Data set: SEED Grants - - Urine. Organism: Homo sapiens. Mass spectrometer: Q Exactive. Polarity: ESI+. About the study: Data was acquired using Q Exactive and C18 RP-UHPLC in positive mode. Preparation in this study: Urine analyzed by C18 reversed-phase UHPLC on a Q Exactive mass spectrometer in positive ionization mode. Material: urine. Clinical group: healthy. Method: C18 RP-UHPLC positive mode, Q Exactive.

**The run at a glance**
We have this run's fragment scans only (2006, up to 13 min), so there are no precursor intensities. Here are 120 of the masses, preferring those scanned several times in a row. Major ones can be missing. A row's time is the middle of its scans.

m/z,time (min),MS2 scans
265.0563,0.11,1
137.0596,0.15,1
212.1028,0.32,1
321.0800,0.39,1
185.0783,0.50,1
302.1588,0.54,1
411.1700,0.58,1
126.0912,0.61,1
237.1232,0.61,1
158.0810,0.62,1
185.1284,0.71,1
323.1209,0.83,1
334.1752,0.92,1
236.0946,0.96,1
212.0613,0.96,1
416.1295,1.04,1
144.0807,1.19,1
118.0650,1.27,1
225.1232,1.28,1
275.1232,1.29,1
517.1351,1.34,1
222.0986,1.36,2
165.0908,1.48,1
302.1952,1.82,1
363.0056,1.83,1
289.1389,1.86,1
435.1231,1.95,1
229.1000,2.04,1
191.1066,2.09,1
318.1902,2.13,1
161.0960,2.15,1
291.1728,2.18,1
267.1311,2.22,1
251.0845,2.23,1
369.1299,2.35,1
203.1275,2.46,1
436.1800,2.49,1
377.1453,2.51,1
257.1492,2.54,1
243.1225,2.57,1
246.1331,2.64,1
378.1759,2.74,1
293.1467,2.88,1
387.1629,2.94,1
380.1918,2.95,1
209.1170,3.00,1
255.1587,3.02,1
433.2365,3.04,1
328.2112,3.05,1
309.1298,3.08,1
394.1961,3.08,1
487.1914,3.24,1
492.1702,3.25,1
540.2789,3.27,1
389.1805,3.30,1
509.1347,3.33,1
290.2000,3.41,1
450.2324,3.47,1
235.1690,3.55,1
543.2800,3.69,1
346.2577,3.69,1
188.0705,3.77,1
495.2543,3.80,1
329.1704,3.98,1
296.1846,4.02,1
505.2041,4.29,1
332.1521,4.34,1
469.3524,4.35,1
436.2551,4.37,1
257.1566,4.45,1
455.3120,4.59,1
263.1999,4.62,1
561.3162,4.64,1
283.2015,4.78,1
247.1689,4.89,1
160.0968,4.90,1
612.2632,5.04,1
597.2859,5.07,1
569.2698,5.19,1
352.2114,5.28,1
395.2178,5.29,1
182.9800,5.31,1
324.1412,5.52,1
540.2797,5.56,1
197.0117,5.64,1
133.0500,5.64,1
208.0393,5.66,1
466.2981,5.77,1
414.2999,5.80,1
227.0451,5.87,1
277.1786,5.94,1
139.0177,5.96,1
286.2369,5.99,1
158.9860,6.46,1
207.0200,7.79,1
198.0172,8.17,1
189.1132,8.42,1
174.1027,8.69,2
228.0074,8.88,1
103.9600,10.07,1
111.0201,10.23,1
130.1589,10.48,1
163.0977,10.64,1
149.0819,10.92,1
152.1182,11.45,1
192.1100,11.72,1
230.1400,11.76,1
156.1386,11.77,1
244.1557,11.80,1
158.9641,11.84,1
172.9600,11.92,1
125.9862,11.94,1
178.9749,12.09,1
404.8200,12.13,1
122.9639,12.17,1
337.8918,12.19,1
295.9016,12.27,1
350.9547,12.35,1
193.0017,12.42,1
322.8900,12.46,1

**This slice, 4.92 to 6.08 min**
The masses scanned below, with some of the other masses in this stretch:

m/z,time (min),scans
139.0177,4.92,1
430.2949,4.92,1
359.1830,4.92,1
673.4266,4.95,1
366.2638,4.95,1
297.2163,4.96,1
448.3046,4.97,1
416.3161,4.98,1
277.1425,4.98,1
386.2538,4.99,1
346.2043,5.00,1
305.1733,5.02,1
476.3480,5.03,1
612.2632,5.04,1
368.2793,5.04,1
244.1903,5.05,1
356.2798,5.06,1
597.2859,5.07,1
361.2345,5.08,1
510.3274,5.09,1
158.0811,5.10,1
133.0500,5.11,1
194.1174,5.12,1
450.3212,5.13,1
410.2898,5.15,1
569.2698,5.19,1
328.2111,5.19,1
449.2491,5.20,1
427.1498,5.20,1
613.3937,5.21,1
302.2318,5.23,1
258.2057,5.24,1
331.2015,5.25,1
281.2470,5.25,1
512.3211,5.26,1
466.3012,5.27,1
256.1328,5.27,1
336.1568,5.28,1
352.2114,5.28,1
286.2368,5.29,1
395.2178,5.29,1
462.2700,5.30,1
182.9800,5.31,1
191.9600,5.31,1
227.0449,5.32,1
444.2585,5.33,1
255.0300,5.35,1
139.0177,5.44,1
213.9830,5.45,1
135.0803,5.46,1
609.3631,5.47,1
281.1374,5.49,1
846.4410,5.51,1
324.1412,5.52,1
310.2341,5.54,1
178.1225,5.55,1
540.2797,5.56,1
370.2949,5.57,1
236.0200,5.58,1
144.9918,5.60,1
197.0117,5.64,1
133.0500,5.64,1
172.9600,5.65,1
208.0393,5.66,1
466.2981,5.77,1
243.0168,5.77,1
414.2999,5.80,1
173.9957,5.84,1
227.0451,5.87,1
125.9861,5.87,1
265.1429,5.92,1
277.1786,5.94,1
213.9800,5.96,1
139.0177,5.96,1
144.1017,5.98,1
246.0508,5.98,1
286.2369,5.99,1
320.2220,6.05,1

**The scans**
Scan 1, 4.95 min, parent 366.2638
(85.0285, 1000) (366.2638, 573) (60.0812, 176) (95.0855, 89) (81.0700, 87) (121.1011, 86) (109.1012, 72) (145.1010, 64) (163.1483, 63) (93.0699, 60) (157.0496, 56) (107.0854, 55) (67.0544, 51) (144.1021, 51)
The ion is C21H36NO4+. (p = 1.00). Likely class: Fatty Acyls.
Peaks:
- m/z 60.0812 C3H10N+
- m/z 67.0544 C5H7+
- m/z 81.0700 C6H9+
- m/z 85.0285 C4H5O2+
- m/z 93.0699 C7H9+
- m/z 95.0855 C7H11+
- m/z 107.0854 C8H11+
- m/z 109.1012 C8H13+
- m/z 121.1011 C9H13+
- m/z 144.1021 C7H14NO2+
- m/z 145.1010 C11H13+
- m/z 157.0496 C7H9O4+
- m/z 163.1483 C12H19+
- m/z 366.2638 precursor

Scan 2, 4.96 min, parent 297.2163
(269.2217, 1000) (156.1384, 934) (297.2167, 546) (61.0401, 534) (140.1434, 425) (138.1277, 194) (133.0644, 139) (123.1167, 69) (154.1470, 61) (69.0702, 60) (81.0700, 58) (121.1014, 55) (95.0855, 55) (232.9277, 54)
The ion is C16H29N2O3+. This ion alone may not settle the call. (p = 0.92).
Peaks:
- m/z 69.0702 C5H9+
- m/z 81.0700 C6H9+
- m/z 95.0855 C7H11+
- m/z 121.1014 C9H13+
- m/z 123.1167 C9H15+
- m/z 133.0644 C9H9O+
- m/z 138.1277 C9H16N+
- m/z 140.1434 C9H18N+
- m/z 156.1384 C9H18NO+
- m/z 269.2217 C15H29N2O2+ loss of CO
- m/z 297.2167 precursor

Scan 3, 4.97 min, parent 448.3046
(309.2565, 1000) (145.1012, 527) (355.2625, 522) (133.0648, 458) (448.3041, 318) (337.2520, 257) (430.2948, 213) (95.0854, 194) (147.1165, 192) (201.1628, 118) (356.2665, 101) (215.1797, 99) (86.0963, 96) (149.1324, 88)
The ion is C26H42NO5+. (p = 1.00).
Peaks:
- m/z 86.0963 C5H12N+
- m/z 95.0854 C7H11+
- m/z 133.0648 C9H9O+
- m/z 145.1012 C11H13+
- m/z 147.1165 C11H15+
- m/z 149.1324 C11H17+
- m/z 201.1628 C15H21+
- m/z 215.1797 C16H23+
- m/z 309.2565 C23H33+
- m/z 337.2520 C24H33O+
- m/z 355.2625 C24H35O2+ loss of C2H7NO3
- m/z 430.2948 C26H40NO4+ loss of H2O
- m/z 448.3041 precursor

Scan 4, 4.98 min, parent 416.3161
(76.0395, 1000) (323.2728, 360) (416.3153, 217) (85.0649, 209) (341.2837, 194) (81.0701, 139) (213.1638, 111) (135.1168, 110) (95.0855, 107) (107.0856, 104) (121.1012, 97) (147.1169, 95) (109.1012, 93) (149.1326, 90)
The ion is C26H42NO3+. (p = 1.00). Likely class: Steroids and steroid derivatives.
Peaks:
- m/z 76.0395 C2H6NO2+
- m/z 81.0701 C6H9+
- m/z 85.0649 C5H9O+
- m/z 95.0855 C7H11+
- m/z 107.0856 C8H11+
- m/z 109.1012 C8H13+
- m/z 121.1012 C9H13+
- m/z 135.1168 C10H15+
- m/z 147.1169 C11H15+
- m/z 149.1326 C11H17+
- m/z 213.1638 C16H21+
- m/z 323.2728 C24H35+ loss of C2H7NO3
- m/z 341.2837 C24H37O+ loss of C2H5NO2
- m/z 416.3153 precursor

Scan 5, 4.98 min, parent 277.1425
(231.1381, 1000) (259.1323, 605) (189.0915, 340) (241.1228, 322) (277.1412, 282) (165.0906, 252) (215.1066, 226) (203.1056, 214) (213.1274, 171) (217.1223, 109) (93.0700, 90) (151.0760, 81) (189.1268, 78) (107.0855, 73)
Ion C16H21O4+, likely [M+H]+ of C16H20O4; structure open. (p = 0.82).
Peaks:
- m/z 93.0700 C7H9+
- m/z 107.0855 C8H11+
- m/z 151.0760 C9H11O2+
- m/z 165.0906 C10H13O2+
- m/z 189.0915 C12H13O2+ loss of C4H8O2
- m/z 189.1268 C13H17O+ loss of C3H4O3
- m/z 203.1056 C13H15O2+ loss of C3H6O2
- m/z 213.1274 C15H17O+ loss of CH2O2 + H2O
- m/z 215.1066 C14H15O2+ loss of C2H6O2
- m/z 217.1223 C14H17O2+ loss of C2H4O2
- m/z 231.1381 C15H19O2+ loss of CH2O2
- m/z 241.1228 C16H17O2+ loss of 2 H2O
- m/z 259.1323 C16H19O3+ loss of H2O
- m/z 277.1412 precursor
Ranked candidates:
- CC1=C(C)C(=O)C(CCC2(C)CCC(=O)O2)=C(C)C1=O as [M+H]+, p=21%
- CC(=CCC1=C(C)C(=O)C(C)=C(C)C1=O)CCC(=O)O as [M+H]+, p=16%
- Tocopheronic acid, CC1=C(C)C(=O)C(CCC(C)(O)CCC(=O)O)=C(C)C1=O as [M+H-H2O]+, p=7%
- other, p=56%

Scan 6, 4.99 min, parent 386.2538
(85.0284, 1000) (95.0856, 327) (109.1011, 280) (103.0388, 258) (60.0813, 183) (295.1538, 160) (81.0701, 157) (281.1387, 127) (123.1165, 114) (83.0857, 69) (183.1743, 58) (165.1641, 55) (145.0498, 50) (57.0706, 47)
Lipid: CAR 13:2;O2 (C20H35NO6, [M+H]+).
Peaks:
- m/z 57.0706 C4H9+
- m/z 60.0813 C3H10N+
- m/z 81.0701 C6H9+
- m/z 83.0857 C6H11+
- m/z 85.0284 C4H5O2+
- m/z 95.0856 C7H11+
- m/z 103.0388 C4H7O3+
- m/z 109.1011 C8H13+
- m/z 123.1165 C9H15+
- m/z 145.0498 C6H9O4+
- m/z 165.1641 C12H21+
- m/z 183.1743 C12H23O+

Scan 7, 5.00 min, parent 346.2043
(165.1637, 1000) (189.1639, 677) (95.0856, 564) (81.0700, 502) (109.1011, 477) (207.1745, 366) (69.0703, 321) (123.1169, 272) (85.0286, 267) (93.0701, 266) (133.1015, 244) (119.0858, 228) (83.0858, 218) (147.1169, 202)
The ion is C17H32NO4S+. (p = 0.97).
Peaks:
- m/z 69.0703 C5H9+
- m/z 81.0700 C6H9+
- m/z 83.0858 C6H11+
- m/z 85.0286 C4H5O2+
- m/z 93.0701 C7H9+
- m/z 95.0856 C7H11+
- m/z 109.1011 C8H13+
- m/z 119.0858 C9H11+
- m/z 123.1169 C9H15+
- m/z 133.1015 C10H13+
- m/z 147.1169 C11H15+
- m/z 165.1637 C12H21+
- m/z 189.1639 C14H21+
- m/z 207.1745 C14H23O+

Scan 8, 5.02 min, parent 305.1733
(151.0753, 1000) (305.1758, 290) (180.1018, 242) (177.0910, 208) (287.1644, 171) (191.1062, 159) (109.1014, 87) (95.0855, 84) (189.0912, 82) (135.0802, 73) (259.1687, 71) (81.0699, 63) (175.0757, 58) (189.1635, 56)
The ion is C18H25O4+. (p = 1.00).
Peaks:
- m/z 81.0699 C6H9+
- m/z 95.0855 C7H11+
- m/z 109.1014 C8H13+
- m/z 135.0802 C9H11O+
- m/z 151.0753 C9H11O2+
- m/z 175.0757 C11H11O2+
- m/z 177.0910 C11H13O2+
- m/z 189.0912 C12H13O2+
- m/z 189.1635 C14H21+
- m/z 191.1062 C12H15O2+
- m/z 259.1687 C17H23O2+ loss of CH2O2
- m/z 287.1644 C18H23O3+ loss of H2O
- m/z 305.1758 precursor

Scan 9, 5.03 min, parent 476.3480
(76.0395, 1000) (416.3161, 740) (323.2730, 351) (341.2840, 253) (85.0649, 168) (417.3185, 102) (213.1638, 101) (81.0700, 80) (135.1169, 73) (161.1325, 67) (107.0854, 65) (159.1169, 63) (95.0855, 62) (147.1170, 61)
Ion C27H46N3O4+, likely [M+H]+ of C27H45N3O4; structure open. (p = 0.96).
Peaks:
- m/z 76.0395 C2H6NO2+
- m/z 81.0700 C6H9+
- m/z 85.0649 C5H9O+
- m/z 95.0855 C7H11+
- m/z 107.0854 C8H11+
- m/z 135.1169 C10H15+
- m/z 147.1170 C11H15+
- m/z 159.1169 C12H15+
- m/z 161.1325 C12H17+
- m/z 213.1638 C16H21+
- m/z 323.2730 C24H35+
- m/z 341.2840 C24H37O+
- m/z 416.3161 C26H42NO3+ loss of CH4N2O
Ranked candidates for C27H45N3O4 [M+H]+:
- CC(CCC(=O)NCC(=O)O)C1CCC2C3CCC4CC(NC(N)=O)CCC4(C)C3CCC12C (in silico), p=15%
- other, p=85%

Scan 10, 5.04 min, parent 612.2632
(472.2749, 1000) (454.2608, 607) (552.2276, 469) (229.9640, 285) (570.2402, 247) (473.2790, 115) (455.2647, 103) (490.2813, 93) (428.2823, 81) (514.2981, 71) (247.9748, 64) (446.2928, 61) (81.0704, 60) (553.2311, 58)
Small ions: 81.0704 C6H9+. No confident formula. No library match.

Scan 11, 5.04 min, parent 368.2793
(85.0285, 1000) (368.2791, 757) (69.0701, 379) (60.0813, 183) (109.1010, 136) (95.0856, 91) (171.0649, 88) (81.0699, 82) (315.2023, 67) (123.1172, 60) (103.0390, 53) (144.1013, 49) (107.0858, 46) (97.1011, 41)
The ion is C21H38NO4+. (p = 1.00).
Peaks:
- m/z 60.0813 C3H10N+
- m/z 69.0701 C5H9+
- m/z 81.0699 C6H9+
- m/z 85.0285 C4H5O2+
- m/z 95.0856 C7H11+
- m/z 97.1011 C7H13+
- m/z 103.0390 C4H7O3+
- m/z 107.0858 C8H11+
- m/z 109.1010 C8H13+
- m/z 123.1172 C9H15+
- m/z 144.1013 C7H14NO2+
- m/z 171.0649 C8H11O4+
- m/z 368.2791 precursor

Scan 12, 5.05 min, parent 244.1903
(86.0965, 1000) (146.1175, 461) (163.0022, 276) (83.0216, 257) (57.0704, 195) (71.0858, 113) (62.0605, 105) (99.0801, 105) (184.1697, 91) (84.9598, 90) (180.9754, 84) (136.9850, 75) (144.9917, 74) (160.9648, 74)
Ion C13H26NO3+, likely [M+H]+ of C13H25NO3; structure open. (p = 0.84).
Peaks:
- m/z 57.0704 C4H9+
- m/z 62.0605 C2H8NO+
- m/z 71.0858 C5H11+
- m/z 86.0965 C5H12N+
- m/z 99.0801 C6H11O+
- m/z 146.1175 C7H16NO2+ loss of C6H10O
- m/z 184.1697 C11H22NO+ loss of C2H4O2

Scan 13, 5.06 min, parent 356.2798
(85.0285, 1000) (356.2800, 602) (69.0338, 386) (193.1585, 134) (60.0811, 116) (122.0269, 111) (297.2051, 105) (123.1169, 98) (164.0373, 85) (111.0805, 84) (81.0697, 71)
[M+H]+ of CAR 13:1, C20H37NO4 (rule-based lipid annotation).
Peaks:
- m/z 60.0811 C3H10N+
- m/z 69.0338 C4H5O+
- m/z 81.0697 C6H9+
- m/z 85.0285 C4H5O2+
- m/z 111.0805 C7H11O+
- m/z 123.1169 C9H15+
- m/z 193.1585 C13H21O+
- m/z 297.2051 C17H29O4+ loss of C3H9N
- m/z 356.2800 precursor

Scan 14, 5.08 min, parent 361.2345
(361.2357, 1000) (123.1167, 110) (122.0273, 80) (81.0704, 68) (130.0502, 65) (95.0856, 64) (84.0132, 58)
Ion formula probably C20H34NaO4+. (p = 0.51).
Peaks:
- m/z 81.0704 C6H9+
- m/z 95.0856 C7H11+
- m/z 123.1167 C9H15+
- m/z 361.2357 precursor

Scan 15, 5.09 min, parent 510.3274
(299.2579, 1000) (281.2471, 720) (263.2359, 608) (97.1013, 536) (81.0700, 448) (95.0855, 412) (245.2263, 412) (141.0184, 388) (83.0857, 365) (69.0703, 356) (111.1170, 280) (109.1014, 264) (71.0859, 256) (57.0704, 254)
Ion C24H48NO10+, likely [M+NH4]+ of C24H44O10; structure open. (p = 0.93).
Peaks:
- m/z 57.0704 C4H9+
- m/z 69.0703 C5H9+
- m/z 71.0859 C5H11+
- m/z 81.0700 C6H9+
- m/z 83.0857 C6H11+
- m/z 95.0855 C7H11+
- m/z 97.1013 C7H13+
- m/z 109.1014 C8H13+
- m/z 111.1170 C8H15+
- m/z 141.0184 C6H5O4+
- m/z 245.2263 C18H29+
- m/z 263.2359 C18H31O+
- m/z 281.2471 C18H33O2+
- m/z 299.2579 C18H35O3+

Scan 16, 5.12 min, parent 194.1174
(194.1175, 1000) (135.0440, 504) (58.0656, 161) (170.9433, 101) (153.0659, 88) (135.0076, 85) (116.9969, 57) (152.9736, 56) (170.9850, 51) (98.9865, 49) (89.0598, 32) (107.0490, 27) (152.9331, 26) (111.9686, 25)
The ion is C11H16NO2+. (p = 0.96).
Peaks:
- m/z 58.0656 C3H8N+
- m/z 107.0490 C7H7O+ loss of C4H9NO
- m/z 135.0440 C8H7O2+ loss of C3H9N
- m/z 194.1175 precursor

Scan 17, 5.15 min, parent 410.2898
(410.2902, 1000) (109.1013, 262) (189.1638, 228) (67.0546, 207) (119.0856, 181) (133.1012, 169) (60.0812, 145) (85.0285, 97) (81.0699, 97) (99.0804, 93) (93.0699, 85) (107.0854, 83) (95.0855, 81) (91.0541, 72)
The ion is C23H40NO5+. (p = 0.98).
Peaks:
- m/z 60.0812 C3H10N+
- m/z 67.0546 C5H7+
- m/z 81.0699 C6H9+
- m/z 85.0285 C4H5O2+
- m/z 91.0541 C7H7+
- m/z 93.0699 C7H9+
- m/z 95.0855 C7H11+
- m/z 99.0804 C6H11O+
- m/z 107.0854 C8H11+
- m/z 109.1013 C8H13+
- m/z 119.0856 C9H11+
- m/z 133.1012 C10H13+
- m/z 189.1638 C14H21+
- m/z 410.2902 precursor

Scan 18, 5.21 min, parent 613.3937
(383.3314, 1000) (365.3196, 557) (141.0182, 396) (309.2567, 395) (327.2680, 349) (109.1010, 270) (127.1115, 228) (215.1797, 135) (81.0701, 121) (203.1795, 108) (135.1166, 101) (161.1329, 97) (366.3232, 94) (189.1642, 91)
Ion C33H57O10+, likely [M+H]+ of C33H56O10; structure open. (p = 0.78).
Peaks:
- m/z 81.0701 C6H9+
- m/z 109.1010 C8H13+
- m/z 127.1115 C8H15O+
- m/z 135.1166 C10H15+
- m/z 141.0182 C6H5O4+
- m/z 161.1329 C12H17+
- m/z 189.1642 C14H21+
- m/z 203.1795 C15H23+
- m/z 215.1797 C16H23+
- m/z 309.2567 C23H33+
- m/z 327.2680 C23H35O+
- m/z 383.3314 C27H43O+

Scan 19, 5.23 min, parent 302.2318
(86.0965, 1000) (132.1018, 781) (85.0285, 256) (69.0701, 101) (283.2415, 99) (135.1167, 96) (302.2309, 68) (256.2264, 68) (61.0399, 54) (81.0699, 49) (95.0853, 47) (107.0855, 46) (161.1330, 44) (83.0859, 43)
Ion C16H32NO4+, likely [M+H]+ of C16H31NO4; structure open. (p = 0.98). Likely class: Carboxylic acids and derivatives.
Peaks:
- m/z 69.0701 C5H9+
- m/z 81.0699 C6H9+
- m/z 83.0859 C6H11+
- m/z 85.0285 C4H5O2+
- m/z 86.0965 C5H12N+
- m/z 95.0853 C7H11+
- m/z 107.0855 C8H11+
- m/z 132.1018 C6H14NO2+
- m/z 135.1167 C10H15+
- m/z 161.1330 C12H17+
- m/z 256.2264 C15H30NO2+ loss of CH2O2
- m/z 302.2309 precursor

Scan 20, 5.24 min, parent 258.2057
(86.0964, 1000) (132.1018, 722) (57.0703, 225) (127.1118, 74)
Putatively Leu-C8:0 (C14H27NO3, [M+H]+): CCCCCCCC(=O)NC(CC(C)C)C(=O)O Regioisomers cannot be ruled out by MS2.
Peaks:
- m/z 57.0703 C4H9+
- m/z 86.0964 C5H12N+
- m/z 127.1118 C8H15O+
- m/z 132.1018 C6H14NO2+

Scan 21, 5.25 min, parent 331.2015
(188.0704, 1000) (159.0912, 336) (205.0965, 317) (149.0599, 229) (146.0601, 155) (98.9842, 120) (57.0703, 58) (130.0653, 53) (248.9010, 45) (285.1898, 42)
C19H26N2O3, [M+H]+: Trp-C8:0 or an isomer (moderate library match). C(CCCCC)CC(=O)NC(Cc1c[nH]c2ccccc12)C(=O)O.
Peaks:
- m/z 130.0653 C9H8N+
- m/z 146.0601 C9H8NO+
- m/z 159.0912 C10H11N2+
- m/z 188.0704 C11H10NO2+
- m/z 205.0965 C11H13N2O2+

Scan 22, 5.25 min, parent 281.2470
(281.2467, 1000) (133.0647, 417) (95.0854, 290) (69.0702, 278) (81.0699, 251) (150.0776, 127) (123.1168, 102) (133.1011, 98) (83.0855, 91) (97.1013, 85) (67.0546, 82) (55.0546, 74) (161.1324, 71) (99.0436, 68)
The ion is C18H33O2+. (p = 1.00).
Peaks:
- m/z 55.0546 C4H7+
- m/z 67.0546 C5H7+
- m/z 69.0702 C5H9+
- m/z 81.0699 C6H9+
- m/z 83.0855 C6H11+
- m/z 95.0854 C7H11+
- m/z 97.1013 C7H13+
- m/z 99.0436 C5H7O2+
- m/z 123.1168 C9H15+
- m/z 133.1011 C10H13+
- m/z 281.2467 precursor
Ranked candidates for C18H32O2 [M+H]+:
- 2-tridecyl-2,3-dihydropyran-6-one, CCCCCCCCCCCCCC1CC=CC(=O)O1, p=6%
- 2-tetradecyl-2H-furan-5-one, CCCCCCCCCCCCCCC1C=CC(=O)O1, p=5%
- other, p=89%

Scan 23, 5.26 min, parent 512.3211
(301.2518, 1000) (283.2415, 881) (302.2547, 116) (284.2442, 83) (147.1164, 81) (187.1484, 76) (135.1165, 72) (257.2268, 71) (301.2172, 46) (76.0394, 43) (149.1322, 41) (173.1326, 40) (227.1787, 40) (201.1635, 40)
Ion C27H46NO8+, likely [M+NH4]+ of C27H42O8; structure open. (p = 0.95).
Peaks:
- m/z 135.1165 C10H15+
- m/z 147.1164 C11H15+
- m/z 149.1322 C11H17+
- m/z 173.1326 C13H17+
- m/z 187.1484 C14H19+
- m/z 201.1635 C15H21+
- m/z 227.1787 C17H23+
- m/z 257.2268 C19H29+
- m/z 283.2415 C21H31+
- m/z 301.2172 C20H29O2+
- m/z 301.2518 C21H33O+
Ranked candidates for C27H42O8 [M+NH4]+:
- CC(=O)C1CCC2C3CCC4CC(OC5OC(C(=O)O)C(O)C(O)C5O)CCC4(C)C3CCC12C (in silico), p=19%
- other, p=81%

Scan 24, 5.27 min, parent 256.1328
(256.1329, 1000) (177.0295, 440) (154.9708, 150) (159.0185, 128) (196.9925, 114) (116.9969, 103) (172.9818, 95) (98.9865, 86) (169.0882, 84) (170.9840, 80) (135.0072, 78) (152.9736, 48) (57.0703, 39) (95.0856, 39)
Small ions: 95.0856 C7H11+, 57.0703 C4H9+. No confident formula. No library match.

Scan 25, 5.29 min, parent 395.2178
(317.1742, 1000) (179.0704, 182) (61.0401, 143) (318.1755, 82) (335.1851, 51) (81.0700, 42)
Ion formula probably C23H32NaO4+. This ion alone may not settle the call. (p = 0.56).
Peaks:
- m/z 81.0700 C6H9+
- m/z 179.0704 C10H11O3+
- m/z 317.1742 C19H25O4+ loss of C4H7Na

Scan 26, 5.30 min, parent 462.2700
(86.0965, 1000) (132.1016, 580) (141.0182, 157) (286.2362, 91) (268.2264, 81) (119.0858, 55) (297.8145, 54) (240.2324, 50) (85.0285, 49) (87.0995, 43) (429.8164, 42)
Ion formula probably C22H40NO9+. This ion alone may not settle the call. (p = 0.68).
Peaks:
- m/z 85.0285 C4H5O2+
- m/z 86.0965 C5H12N+
- m/z 119.0858 C9H11+
- m/z 132.1016 C6H14NO2+
- m/z 141.0182 C6H5O4+
- m/z 240.2324 C15H30NO+
- m/z 268.2264 C16H30NO2+
- m/z 286.2362 C16H32NO3+

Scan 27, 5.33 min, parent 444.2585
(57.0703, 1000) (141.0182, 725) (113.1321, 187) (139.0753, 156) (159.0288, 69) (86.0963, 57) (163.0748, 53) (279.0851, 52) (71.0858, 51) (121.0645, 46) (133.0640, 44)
Ion formula probably C22H38NO8+. (p = 0.79).
Peaks:
- m/z 57.0703 C4H9+
- m/z 71.0858 C5H11+
- m/z 113.1321 C8H17+
- m/z 121.0645 C8H9O+
- m/z 133.0640 C9H9O+
- m/z 139.0753 C8H11O2+
- m/z 141.0182 C6H5O4+
- m/z 159.0288 C6H7O5+
- m/z 163.0748 C10H11O2+

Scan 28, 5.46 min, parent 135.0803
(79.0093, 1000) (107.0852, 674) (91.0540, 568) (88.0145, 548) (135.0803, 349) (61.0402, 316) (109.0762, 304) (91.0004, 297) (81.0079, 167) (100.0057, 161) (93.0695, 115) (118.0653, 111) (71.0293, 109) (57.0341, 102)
The ion is C9H11O+.

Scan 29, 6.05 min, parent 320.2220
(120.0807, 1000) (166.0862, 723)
Likely Phe-C10:0, CCCCCCCCCC(=O)NC(Cc1ccccc1)C(=O)O (C19H29NO3, [M+H]+). (p = 0.76).
Peaks:
- m/z 120.0807 C8H10N+ phenylalanine immonium
- m/z 166.0862 C9H12NO2+
Ranked candidates for C19H29NO3 [M+H]+:
- Phe-C10:0, CCCCCCCCCC(=O)NC(Cc1ccccc1)C(=O)O, p=76%
- other, p=24%

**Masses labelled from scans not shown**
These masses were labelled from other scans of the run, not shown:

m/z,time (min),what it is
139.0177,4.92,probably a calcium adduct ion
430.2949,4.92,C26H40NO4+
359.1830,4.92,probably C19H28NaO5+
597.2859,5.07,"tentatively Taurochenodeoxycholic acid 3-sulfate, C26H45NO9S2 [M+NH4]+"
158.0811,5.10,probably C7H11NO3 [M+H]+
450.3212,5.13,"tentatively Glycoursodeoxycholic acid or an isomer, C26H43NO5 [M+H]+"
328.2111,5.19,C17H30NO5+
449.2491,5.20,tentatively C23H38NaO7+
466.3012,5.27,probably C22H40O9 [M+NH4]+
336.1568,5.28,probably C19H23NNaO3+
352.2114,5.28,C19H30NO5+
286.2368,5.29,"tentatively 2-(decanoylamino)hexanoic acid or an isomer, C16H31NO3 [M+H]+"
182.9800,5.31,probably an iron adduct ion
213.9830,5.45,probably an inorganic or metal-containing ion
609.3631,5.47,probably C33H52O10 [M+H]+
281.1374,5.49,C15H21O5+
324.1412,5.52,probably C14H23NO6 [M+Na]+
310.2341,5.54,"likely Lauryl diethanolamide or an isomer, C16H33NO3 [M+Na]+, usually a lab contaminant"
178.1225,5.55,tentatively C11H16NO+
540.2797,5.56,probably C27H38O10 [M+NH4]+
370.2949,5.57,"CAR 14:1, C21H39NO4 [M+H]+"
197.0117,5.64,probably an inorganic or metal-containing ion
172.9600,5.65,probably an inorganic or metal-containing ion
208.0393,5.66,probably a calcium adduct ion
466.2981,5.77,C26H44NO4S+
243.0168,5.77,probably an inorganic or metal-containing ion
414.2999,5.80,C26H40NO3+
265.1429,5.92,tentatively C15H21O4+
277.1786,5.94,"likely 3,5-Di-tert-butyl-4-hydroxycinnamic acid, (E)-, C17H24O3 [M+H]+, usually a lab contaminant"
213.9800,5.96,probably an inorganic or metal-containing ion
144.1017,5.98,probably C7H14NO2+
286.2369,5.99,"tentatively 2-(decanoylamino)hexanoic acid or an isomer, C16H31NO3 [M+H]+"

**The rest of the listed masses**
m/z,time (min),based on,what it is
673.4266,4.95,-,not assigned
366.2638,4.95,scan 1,C21H36NO4+
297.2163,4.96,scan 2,probably C16H29N2O3+
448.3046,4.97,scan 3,C26H42NO5+
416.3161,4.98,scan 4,C26H42NO3+
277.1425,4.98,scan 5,probably C16H20O4 [M+H]+
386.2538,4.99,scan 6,"CAR 13:2;O2, C20H35NO6 [M+H]+"
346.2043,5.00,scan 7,C17H32NO4S+
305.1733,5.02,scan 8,C18H25O4+
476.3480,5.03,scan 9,probably C27H45N3O4 [M+H]+
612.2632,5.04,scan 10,not assigned
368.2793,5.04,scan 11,C21H38NO4+
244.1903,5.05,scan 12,probably C13H25NO3 [M+H]+
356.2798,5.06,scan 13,"CAR 13:1, C20H37NO4 [M+H]+"
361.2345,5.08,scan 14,tentatively C20H34NaO4+
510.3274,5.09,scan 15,probably C24H44O10 [M+NH4]+
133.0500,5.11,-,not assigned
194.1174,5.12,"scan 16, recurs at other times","C11H16NO2+ (perhaps background, or a peak's tail)"
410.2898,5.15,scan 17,C23H40NO5+
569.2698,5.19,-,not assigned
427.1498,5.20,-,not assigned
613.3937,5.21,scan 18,probably C33H56O10 [M+H]+
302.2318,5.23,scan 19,probably C16H31NO4 [M+H]+
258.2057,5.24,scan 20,"putatively Leu-C8:0 or an isomer, C14H27NO3 [M+H]+"
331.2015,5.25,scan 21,"tentatively Trp-C8:0 or an isomer, C19H26N2O3 [M+H]+"
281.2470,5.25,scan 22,C18H33O2+
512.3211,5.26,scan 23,probably C27H42O8 [M+NH4]+
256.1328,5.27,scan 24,not assigned
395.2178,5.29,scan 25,tentatively C23H32NaO4+
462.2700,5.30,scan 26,tentatively C22H40NO9+
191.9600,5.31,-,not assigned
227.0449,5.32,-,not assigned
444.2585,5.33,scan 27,tentatively C22H38NO8+
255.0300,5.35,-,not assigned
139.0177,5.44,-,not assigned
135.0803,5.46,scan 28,probably C9H11O+
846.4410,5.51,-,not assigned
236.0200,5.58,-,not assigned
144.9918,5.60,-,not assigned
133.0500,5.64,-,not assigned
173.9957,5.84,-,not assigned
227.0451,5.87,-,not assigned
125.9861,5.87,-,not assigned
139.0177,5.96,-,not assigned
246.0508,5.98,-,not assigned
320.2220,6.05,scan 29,"likely Phe-C10:0, C19H29NO3 [M+H]+"